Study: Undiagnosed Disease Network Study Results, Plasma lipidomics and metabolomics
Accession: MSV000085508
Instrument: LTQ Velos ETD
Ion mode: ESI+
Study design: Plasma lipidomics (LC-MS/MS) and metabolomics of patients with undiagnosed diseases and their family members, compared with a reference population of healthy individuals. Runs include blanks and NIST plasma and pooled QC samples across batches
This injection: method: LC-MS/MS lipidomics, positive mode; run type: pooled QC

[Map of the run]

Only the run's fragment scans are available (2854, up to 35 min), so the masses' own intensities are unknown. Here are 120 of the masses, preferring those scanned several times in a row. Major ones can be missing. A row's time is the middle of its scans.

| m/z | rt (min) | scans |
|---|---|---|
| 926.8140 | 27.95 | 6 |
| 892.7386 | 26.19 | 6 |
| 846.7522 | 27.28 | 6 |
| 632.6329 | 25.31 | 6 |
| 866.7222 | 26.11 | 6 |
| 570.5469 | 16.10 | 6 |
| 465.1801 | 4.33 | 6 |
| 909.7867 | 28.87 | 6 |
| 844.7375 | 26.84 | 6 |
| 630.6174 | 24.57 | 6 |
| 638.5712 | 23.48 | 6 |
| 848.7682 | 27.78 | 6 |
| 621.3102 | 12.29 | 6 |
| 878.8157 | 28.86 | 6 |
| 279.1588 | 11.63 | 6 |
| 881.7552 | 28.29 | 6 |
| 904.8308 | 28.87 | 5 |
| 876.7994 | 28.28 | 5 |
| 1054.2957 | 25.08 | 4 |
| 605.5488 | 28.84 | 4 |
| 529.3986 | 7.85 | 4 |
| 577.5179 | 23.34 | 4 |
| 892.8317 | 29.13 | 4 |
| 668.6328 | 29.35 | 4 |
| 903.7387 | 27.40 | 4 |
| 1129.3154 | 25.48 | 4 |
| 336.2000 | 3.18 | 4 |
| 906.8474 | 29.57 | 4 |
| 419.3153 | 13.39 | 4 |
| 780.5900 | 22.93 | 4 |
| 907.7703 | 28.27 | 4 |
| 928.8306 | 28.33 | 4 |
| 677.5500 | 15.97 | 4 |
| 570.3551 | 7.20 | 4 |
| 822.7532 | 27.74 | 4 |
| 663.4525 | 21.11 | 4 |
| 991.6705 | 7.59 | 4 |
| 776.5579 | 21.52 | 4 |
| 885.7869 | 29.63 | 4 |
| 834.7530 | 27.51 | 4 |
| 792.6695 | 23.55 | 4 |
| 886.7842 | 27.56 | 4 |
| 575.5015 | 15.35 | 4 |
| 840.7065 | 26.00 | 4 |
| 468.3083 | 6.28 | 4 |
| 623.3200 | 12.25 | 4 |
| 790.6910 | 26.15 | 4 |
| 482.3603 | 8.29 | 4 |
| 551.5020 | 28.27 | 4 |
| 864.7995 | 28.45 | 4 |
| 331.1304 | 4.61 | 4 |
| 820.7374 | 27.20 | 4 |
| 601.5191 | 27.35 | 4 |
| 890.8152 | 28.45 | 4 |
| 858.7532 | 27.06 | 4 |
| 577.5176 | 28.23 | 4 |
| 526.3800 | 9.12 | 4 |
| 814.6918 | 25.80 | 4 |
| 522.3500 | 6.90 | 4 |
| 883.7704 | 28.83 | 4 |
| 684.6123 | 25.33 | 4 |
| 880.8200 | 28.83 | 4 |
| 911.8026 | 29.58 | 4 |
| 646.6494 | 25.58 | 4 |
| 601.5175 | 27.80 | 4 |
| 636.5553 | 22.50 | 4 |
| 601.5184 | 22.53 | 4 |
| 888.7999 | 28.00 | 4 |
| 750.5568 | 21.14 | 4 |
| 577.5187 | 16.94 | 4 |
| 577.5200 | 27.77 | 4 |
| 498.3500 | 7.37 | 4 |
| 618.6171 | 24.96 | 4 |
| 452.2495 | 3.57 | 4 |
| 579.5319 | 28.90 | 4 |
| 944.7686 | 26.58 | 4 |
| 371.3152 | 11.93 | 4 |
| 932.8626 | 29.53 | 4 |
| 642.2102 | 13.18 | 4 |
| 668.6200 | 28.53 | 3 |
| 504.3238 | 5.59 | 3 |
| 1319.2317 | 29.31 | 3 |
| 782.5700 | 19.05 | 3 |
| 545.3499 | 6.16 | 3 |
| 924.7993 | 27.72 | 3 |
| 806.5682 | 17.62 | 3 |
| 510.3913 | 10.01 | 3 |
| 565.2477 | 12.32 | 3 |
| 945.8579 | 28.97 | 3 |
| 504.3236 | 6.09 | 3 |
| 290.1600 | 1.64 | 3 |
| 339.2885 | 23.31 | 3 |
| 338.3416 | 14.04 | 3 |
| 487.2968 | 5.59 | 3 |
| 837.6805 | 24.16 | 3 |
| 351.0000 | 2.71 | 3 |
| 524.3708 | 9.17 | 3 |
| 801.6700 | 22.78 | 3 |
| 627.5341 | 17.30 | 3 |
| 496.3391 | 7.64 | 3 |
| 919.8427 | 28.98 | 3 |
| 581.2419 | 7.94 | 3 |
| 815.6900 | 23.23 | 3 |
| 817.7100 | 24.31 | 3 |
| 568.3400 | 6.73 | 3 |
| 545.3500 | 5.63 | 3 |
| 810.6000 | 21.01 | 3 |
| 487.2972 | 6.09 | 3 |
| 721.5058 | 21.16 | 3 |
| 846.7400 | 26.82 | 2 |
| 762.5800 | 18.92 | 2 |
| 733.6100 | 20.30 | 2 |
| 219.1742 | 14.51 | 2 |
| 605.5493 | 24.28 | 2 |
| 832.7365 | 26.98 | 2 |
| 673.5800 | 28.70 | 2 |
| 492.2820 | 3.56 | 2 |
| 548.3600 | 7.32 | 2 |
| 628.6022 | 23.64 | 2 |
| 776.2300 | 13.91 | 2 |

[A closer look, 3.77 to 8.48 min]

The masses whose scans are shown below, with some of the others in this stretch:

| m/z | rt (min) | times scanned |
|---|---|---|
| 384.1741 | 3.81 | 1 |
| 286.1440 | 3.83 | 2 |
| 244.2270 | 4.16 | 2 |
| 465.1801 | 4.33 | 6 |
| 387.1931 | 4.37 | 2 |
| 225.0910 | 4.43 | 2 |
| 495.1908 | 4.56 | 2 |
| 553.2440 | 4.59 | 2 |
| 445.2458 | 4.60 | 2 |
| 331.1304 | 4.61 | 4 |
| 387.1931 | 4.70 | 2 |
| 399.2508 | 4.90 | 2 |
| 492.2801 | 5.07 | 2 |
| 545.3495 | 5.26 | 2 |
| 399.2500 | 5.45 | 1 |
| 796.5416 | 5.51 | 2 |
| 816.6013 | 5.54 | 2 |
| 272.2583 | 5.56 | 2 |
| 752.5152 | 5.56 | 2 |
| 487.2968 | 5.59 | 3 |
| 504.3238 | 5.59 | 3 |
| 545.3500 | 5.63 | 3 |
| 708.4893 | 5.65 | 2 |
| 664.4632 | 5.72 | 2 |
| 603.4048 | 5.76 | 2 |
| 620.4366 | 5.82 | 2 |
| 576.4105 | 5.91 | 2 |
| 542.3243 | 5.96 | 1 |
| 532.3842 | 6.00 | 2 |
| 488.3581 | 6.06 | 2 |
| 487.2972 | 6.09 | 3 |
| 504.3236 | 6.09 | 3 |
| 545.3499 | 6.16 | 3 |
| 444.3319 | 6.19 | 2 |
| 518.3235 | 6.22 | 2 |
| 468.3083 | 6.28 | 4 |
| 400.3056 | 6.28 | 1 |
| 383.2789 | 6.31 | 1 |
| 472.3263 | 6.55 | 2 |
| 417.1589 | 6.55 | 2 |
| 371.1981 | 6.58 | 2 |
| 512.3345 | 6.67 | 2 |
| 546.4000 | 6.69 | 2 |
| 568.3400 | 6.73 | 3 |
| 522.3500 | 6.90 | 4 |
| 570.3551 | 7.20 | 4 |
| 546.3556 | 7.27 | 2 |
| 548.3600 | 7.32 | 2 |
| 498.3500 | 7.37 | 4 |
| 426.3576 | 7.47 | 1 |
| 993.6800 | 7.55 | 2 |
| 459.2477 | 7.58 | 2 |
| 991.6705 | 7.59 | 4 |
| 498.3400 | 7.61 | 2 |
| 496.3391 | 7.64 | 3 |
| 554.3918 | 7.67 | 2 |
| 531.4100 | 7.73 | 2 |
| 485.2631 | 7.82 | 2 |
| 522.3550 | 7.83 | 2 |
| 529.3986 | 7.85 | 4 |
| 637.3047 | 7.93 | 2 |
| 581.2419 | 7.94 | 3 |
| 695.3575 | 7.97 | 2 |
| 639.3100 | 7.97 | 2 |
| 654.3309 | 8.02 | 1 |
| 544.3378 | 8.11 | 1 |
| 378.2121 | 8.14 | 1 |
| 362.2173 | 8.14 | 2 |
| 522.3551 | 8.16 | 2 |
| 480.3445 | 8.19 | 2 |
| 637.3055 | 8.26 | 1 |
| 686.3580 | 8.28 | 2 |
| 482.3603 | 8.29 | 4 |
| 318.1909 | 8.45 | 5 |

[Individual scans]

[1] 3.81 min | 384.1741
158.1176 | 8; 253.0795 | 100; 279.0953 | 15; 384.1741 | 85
C21H25N3O2S, seen as [M+H]+; assigned to Quetiapine, OCCOCCN1CCN(C2=Nc3ccccc3Sc3ccccc32)CC1. Likely class: Benzothiazepines.
Ranked candidates for C21H25N3O2S [M+H]+: 0.93 Quetiapine, OCCOCCN1CCN(C2=Nc3ccccc3Sc3ccccc32)CC1 | 0.07 not listed

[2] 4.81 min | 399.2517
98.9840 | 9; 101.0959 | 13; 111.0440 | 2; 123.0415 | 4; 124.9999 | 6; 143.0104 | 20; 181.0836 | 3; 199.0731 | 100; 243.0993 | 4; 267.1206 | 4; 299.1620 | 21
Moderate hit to Tri(butoxyethyl)phosphate, CCCCOCCOP(=O)(OCCOCCCC)OCCOCCCC; C18H39O7P as [M+H]+. The formula is firmer than the structure. Class: Organic acids and derivatives / Organic phosphoric acids and derivatives.

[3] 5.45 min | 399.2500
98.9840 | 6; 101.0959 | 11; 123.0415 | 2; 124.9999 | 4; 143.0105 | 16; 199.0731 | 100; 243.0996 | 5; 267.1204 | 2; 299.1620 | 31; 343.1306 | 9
C18H39O7P, seen as [M+H]+. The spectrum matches Tri(butoxyethyl)phosphate, CCCCOCCOP(=O)(OCCOCCCC)OCCOCCCC (MSI level 2). A positional isomer or stereoisomer could give the same spectrum. Belongs to Organic phosphoric acids and derivatives.

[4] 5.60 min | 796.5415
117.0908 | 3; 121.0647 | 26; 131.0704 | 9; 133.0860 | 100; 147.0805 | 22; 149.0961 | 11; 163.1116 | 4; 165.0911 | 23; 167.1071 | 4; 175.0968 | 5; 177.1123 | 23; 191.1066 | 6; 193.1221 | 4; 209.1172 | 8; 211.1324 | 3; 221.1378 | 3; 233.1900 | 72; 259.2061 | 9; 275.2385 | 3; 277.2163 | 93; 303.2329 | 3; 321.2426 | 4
Ion C40H78NO14+, likely [M+NH4]+ of C40H74O14; structure open.
Ranked candidates for C40H74O14 [M+NH4]+: 0.46 Triton X-100.13, CC(C)(C)CC(C)(C)c1ccc(OCCOCCOCCOCCOCCOCCOCCOCCOCCOCCOCCOCCOCCO)cc1 | 0.13 CCCCCCCCc1ccc(OCCOCCOCCOCCOCCOCCOCCOCCOCCOCCOCCOCCOCCO)cc1 | 0.41 not listed

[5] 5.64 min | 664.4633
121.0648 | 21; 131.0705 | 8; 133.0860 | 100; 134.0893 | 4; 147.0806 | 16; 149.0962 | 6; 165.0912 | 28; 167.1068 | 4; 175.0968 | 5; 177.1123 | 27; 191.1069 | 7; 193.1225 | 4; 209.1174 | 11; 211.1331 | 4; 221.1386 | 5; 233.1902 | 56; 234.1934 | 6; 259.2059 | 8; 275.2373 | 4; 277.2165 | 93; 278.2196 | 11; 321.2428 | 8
Ion C34H66NO11+, likely [M+NH4]+ of C34H62O11; structure open. Likely class: Benzene and substituted derivatives.
Ranked candidates for C34H62O11 [M+NH4]+: 0.47 Oxtoxynol-10, CC(C)(C)CC(C)(C)c1ccc(OCCOCCOCCOCCOCCOCCOCCOCCOCCOCCO)cc1 | 0.09 CCCCCCCCc1ccc(OCCOCCOCCOCCOCCOCCOCCOCCOCCOCCO)cc1 | 0.03 CCCCCC(C)(C)c1ccc(OCCOCCOCCOCCOCCOCCOCCOCCOCCOCCO)cc1 | 0.41 not listed

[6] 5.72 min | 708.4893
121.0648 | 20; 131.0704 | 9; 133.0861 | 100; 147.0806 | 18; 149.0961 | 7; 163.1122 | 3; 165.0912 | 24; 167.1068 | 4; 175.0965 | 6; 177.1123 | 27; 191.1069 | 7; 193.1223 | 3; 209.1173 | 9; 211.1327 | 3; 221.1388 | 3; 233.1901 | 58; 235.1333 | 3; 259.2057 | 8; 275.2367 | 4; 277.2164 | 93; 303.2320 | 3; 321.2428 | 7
Ion C36H70NO12+, likely [M+NH4]+ of C36H66O12; structure open.
Ranked candidates for C36H66O12 [M+NH4]+: 0.44 Octoxynol-11, CC(C)(C)CC(C)(C)c1ccc(OCCOCCOCCOCCOCCOCCOCCOCCOCCOCCOCCO)cc1 | 0.20 CCCCCCCCc1ccc(OCCOCCOCCOCCOCCOCCOCCOCCOCCOCCOCCO)cc1 | 0.36 not listed

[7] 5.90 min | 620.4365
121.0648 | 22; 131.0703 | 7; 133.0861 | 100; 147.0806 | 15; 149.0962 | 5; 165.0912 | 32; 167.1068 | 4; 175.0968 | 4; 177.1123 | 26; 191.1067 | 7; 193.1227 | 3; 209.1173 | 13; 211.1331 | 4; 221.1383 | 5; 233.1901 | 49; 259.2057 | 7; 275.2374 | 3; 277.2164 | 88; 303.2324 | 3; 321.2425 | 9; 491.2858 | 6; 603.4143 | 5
Ion C32H62NO10+, likely [M+NH4]+ of C32H58O10; structure open. Likely class: Benzene and substituted derivatives.
Ranked candidates for C32H58O10 [M+NH4]+: 0.44 Igepal CA, CC(C)(C)CC(C)(C)c1ccc(OCCOCCOCCOCCOCCOCCOCCOCCOCCO)cc1 | 0.14 CCCCCCCCc1ccc(OCCOCCOCCOCCOCCOCCOCCOCCOCCO)cc1 | 0.42 not listed

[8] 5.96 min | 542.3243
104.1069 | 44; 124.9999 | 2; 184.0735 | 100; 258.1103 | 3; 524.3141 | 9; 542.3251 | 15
LPC 20:5, C28H48NO7P, [M+H]+; lysophosphatidylcholine by its class-specific fragments.

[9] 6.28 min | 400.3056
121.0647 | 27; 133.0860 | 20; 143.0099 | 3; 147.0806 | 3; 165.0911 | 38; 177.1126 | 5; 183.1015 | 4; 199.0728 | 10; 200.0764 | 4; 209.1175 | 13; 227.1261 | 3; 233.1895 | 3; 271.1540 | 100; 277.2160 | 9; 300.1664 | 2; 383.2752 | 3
Likely Triton X-45(n=4), CC(C)(C)CC(C)(C)c1ccc(OCCOCCOCCOCCO)cc1 (C22H38O5, [M+NH4]+).
Ranked candidates for C22H38O5 [M+NH4]+: 0.74 Triton X-45(n=4), CC(C)(C)CC(C)(C)c1ccc(OCCOCCOCCOCCO)cc1 | 0.04 CCCCCC(C)(C)c1ccc(OCCOCCOCCOCCO)cc1 | 0.22 not listed

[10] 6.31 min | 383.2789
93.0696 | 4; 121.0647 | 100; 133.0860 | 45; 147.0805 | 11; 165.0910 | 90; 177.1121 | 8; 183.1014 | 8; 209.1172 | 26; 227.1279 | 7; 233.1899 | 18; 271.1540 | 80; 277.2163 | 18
Elutes with scan 9, and together they fit one molecule, C22H38O5, as [M+NH4]+ there and [M+H]+ here. The ion is then C22H39O5+.

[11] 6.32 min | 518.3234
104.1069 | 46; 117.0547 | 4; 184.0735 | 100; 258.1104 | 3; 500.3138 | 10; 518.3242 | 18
LPC 18:3, C26H48NO7P, [M+H]+; lysophosphatidylcholine by its class-specific fragments. Double-bond position and branching are not determined.

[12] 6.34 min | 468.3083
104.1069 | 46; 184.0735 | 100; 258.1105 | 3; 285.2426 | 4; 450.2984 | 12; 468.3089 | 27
LPC 14:0, C22H46NO7P, [M+H]+; lysophosphatidylcholine by its class-specific fragments. Branching and the place of the chain on the backbone are not determined.

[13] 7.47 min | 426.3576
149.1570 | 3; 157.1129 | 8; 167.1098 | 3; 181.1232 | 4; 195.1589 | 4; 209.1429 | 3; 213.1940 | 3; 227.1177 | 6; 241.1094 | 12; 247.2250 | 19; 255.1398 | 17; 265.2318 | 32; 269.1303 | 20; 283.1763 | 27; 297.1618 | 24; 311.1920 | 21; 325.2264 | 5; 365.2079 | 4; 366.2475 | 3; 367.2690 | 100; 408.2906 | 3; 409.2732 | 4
Tentative composition C25H48NO4+. A better scan would help confirm this.

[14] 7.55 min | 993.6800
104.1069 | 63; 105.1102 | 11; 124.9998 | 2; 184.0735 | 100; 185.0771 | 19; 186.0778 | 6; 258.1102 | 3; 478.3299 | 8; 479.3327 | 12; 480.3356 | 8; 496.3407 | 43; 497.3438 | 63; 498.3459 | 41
Tentative composition C48H101N2O14P2+. What was isolated is the M+2 isotope of that ion.

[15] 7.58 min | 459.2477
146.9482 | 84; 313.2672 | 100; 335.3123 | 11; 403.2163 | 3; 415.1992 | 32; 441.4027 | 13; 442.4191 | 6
Tentative composition C21H41NaO7P+. A better scan would help confirm this.

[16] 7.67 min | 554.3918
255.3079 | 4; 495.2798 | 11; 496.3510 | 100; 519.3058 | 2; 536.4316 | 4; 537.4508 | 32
Tentative composition C26H57N3O7P+. A better scan would help confirm this.

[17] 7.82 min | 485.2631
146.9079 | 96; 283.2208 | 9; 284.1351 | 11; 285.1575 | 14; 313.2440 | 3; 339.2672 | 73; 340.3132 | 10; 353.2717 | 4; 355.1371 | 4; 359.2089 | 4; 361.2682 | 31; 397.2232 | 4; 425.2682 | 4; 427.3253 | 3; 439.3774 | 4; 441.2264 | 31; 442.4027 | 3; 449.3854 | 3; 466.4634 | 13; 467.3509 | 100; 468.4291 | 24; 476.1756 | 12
The ion is C23H43NaO7P+. A better scan would help confirm this.

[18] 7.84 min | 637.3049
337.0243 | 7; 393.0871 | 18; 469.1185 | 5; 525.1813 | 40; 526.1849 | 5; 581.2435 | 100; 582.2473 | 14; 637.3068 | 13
Tentative composition C33H51O8P2+.
Ranked candidates for C33H50O8P2 [M+H]+: 0.47 CC(C)(C)c1ccc(OP2(=O)OCC3(CO2)COP(=O)(Oc2ccc(C(C)(C)C)cc2C(C)(C)C)OC3)c(C(C)(C)C)c1 | 0.53 not listed

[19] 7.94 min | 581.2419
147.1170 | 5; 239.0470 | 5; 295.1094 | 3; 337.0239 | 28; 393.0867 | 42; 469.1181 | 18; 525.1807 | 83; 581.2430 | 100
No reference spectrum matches. Candidate ion formulas, none certain: C29H43O8P2+ 0.27. Precursor loses C4H8 to 525.1807. By mass alone: 147.1170 C11H15+.

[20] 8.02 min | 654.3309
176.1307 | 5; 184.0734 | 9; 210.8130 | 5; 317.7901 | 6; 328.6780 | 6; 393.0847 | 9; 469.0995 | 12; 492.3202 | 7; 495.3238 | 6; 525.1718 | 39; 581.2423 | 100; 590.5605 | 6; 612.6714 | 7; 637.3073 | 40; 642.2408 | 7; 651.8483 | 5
Ion C33H54NO8P2+, likely [M+NH4]+ of C33H50O8P2; structure open. A better scan would help confirm this.
Ranked candidates for C33H50O8P2 [M+NH4]+: 0.28 CC(C)(C)c1ccc(OP2(=O)OCC3(CO2)COP(=O)(Oc2ccc(C(C)(C)C)cc2C(C)(C)C)OC3)c(C(C)(C)C)c1 | 0.72 not listed

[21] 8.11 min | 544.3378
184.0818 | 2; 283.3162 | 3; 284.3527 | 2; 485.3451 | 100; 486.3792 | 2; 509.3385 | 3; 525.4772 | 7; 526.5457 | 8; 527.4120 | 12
Tentative composition C26H52NNaO7P+. A better scan would help confirm this.

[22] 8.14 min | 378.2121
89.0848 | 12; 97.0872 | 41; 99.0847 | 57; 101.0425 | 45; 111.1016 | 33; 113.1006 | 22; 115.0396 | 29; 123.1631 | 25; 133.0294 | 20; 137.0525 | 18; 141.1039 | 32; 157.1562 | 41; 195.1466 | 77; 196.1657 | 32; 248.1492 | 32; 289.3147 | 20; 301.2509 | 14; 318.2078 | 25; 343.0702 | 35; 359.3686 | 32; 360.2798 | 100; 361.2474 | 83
Tentative composition C17H32NO8+. A better scan would help confirm this. Some main peaks are unassigned, so the spectrum may be mixed.

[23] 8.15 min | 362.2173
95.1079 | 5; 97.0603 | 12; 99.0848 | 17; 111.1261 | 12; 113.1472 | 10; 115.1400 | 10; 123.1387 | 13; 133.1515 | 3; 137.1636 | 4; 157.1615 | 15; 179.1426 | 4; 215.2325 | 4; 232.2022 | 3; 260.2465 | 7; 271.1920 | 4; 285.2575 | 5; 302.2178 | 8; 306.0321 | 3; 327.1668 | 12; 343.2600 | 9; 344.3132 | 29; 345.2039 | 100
The ion is C17H32NO7+. A better scan would help confirm this. Some main peaks are unassigned, so the spectrum may be mixed.

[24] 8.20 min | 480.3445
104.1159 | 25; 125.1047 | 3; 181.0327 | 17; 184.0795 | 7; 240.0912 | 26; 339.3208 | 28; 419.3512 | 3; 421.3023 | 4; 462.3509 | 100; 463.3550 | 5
Tentative composition C24H51NO6P+. Some main peaks are unassigned, so the spectrum may be mixed.

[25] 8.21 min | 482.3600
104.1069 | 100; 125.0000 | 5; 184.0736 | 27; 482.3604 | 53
Probably LPC O-16:0, C24H52NO6P, as [M+H]+.

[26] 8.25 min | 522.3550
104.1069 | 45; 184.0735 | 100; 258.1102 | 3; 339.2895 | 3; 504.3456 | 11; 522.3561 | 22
Level 3: LPC 18:1 | C26H52NO7P | [M+H]+.

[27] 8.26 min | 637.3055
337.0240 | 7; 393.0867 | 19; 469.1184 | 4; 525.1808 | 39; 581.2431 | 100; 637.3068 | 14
Tentative composition C33H51O8P2+. Another ion of the same compound would help confirm this.

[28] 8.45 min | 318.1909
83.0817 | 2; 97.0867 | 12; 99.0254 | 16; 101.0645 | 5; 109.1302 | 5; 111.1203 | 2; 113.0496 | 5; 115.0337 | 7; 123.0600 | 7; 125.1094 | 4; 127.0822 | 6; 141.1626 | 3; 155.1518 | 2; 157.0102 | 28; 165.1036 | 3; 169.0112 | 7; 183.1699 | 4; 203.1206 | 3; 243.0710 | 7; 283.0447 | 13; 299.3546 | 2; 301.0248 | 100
The ion is C15H28NO6+. A better scan would help confirm this. Some main peaks are unassigned, so the spectrum may be mixed.

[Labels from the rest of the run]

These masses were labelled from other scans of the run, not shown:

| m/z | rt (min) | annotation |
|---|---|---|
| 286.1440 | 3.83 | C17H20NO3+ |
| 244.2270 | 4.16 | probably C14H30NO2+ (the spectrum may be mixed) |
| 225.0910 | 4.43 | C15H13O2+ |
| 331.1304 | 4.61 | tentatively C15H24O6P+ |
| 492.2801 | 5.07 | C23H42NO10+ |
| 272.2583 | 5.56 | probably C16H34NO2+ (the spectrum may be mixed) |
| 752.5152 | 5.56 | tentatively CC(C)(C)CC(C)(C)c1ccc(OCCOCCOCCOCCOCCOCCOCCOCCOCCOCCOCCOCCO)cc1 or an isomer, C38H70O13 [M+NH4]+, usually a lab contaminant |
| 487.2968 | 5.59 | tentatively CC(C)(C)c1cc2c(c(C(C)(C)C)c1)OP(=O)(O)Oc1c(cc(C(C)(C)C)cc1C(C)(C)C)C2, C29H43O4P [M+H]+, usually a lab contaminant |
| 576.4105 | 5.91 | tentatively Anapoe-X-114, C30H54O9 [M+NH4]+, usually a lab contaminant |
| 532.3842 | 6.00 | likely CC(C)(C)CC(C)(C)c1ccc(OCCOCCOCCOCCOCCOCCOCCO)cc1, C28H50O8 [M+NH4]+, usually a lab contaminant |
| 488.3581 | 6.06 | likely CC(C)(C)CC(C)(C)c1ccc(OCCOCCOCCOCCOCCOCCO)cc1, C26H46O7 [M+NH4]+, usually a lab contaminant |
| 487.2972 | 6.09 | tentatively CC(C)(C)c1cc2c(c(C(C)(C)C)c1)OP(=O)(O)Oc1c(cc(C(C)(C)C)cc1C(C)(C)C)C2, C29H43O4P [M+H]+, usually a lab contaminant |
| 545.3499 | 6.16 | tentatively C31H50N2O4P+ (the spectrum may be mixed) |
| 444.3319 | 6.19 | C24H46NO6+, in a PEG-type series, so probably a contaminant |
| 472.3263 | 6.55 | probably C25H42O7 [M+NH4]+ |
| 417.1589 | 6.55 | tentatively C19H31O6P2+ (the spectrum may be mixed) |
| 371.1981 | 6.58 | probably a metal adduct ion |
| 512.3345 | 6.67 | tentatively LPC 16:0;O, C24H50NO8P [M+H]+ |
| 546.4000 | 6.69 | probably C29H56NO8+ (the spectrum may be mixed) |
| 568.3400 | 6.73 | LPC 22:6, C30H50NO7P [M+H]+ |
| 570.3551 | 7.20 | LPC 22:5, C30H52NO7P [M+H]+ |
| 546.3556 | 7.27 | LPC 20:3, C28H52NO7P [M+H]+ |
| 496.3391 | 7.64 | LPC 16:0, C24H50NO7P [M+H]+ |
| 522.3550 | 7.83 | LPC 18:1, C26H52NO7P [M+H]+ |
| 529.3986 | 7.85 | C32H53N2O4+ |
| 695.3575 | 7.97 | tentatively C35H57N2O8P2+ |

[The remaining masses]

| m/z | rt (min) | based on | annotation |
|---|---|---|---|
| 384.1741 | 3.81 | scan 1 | Quetiapine, C21H25N3O2S [M+H]+ |
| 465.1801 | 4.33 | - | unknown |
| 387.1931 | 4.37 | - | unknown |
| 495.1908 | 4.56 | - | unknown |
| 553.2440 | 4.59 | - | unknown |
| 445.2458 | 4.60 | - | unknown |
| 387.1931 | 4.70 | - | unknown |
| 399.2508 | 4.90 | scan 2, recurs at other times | tentatively Tri(butoxyethyl)phosphate or an isomer, C18H39O7P [M+H]+, usually a lab contaminant (perhaps background, or a peak's tail) |
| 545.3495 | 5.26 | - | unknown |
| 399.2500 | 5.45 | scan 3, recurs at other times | putatively Tri(butoxyethyl)phosphate, C18H39O7P [M+H]+, usually a lab contaminant (perhaps background, or a peak's tail) |
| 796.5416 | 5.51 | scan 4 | probably C40H74O14 [M+NH4]+, in a PEG-type series, so probably a contaminant |
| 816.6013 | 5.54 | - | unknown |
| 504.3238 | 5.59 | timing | probably [M+NH4]+ of the molecule that gives 487.2968 (C29H43O4P), usually a lab contaminant |
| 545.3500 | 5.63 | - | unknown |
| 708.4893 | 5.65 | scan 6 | probably C36H66O12 [M+NH4]+, in a PEG-type series, so probably a contaminant |
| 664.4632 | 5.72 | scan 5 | probably C34H62O11 [M+NH4]+, in a PEG-type series, so probably a contaminant |
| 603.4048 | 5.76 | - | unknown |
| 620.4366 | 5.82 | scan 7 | probably C32H58O10 [M+NH4]+, in a PEG-type series, so probably a contaminant |
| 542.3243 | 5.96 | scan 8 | LPC 20:5, C28H48NO7P [M+H]+ |
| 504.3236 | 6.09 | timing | probably [M+NH4]+ of the molecule that gives 487.2972 (C29H43O4P), usually a lab contaminant |
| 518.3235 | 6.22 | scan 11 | LPC 18:3, C26H48NO7P [M+H]+ |
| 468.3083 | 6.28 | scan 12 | LPC 14:0, C22H46NO7P [M+H]+ |
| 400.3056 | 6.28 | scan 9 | likely Triton X-45(n=4), C22H38O5 [M+NH4]+, usually a lab contaminant |
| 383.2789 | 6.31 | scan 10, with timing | probably [M+H]+ of the molecule that gives 400.3056 (likely Triton X-45(n=4)), usually a lab contaminant |
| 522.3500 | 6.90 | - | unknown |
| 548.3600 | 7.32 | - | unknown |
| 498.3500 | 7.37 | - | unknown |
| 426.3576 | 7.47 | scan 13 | tentatively C25H48NO4+ |
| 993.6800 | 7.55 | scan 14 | perhaps an isotope peak of C48H101N2O14P2+ |
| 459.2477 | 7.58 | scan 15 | tentatively C21H41NaO7P+ |
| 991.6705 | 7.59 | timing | probably [2M+H]+ of the molecule that gives 496.3391 (LPC 16:0) |
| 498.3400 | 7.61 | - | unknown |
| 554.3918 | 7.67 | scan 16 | tentatively C26H57N3O7P+ |
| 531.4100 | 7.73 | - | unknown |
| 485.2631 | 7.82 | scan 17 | probably C23H43NaO7P+ |
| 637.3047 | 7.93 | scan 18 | tentatively C33H51O8P2+ |
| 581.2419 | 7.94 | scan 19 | unknown |
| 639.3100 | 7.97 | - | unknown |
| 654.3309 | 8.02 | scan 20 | probably C33H50O8P2 [M+NH4]+ |
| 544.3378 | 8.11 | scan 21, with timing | probably [M+Na]+ of the molecule that gives 522.3551 (LPC 18:1) |
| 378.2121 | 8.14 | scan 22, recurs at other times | tentatively C17H32NO8+ (the spectrum may be mixed) (perhaps background, or a peak's tail) |
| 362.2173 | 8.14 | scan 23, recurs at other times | probably C17H32NO7+ (the spectrum may be mixed) (perhaps background, or a peak's tail) |
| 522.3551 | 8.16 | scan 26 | LPC 18:1, C26H52NO7P [M+H]+ |
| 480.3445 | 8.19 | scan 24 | tentatively C24H51NO6P+ (the spectrum may be mixed) |
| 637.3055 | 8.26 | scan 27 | tentatively C33H51O8P2+ |
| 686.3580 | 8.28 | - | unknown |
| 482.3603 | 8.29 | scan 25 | likely LPC O-16:0, C24H52NO6P [M+H]+ |
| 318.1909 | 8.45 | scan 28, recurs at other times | probably C15H28NO6+ (the spectrum may be mixed) (perhaps background, or a peak's tail) |

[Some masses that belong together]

- At 5.59 min, 2 masses probably come from one molecule, tentatively CC(C)(C)c1cc2c(c(C(C)(C)C)c1)OP(=O)(O)Oc1c(cc(C(C)(C)C)cc1C(C)(C)C)C2 (C29H43O4P), usually a lab contaminant: 487.2968 [M+H]+ and 504.3238 [M+NH4]+.
- At 6.09 min, 2 masses probably come from one molecule, tentatively CC(C)(C)c1cc2c(c(C(C)(C)C)c1)OP(=O)(O)Oc1c(cc(C(C)(C)C)cc1C(C)(C)C)C2 (C29H43O4P), usually a lab contaminant: 487.2972 [M+H]+ and 504.3236 [M+NH4]+.
- At 6.28 min, 2 masses probably come from one molecule, likely Triton X-45(n=4) (C22H38O5), usually a lab contaminant: 400.3056 [M+NH4]+ and 383.2789 [M+H]+.
- At 7.64 min, 2 masses probably come from one molecule, LPC 16:0 (C24H50NO7P): 496.3391 [M+H]+ and 991.6705 [2M+H]+.
- At 8.16 min, 2 masses probably come from one molecule, LPC 18:1 (C26H52NO7P): 522.3551 [M+H]+ and 544.3378 [M+Na]+.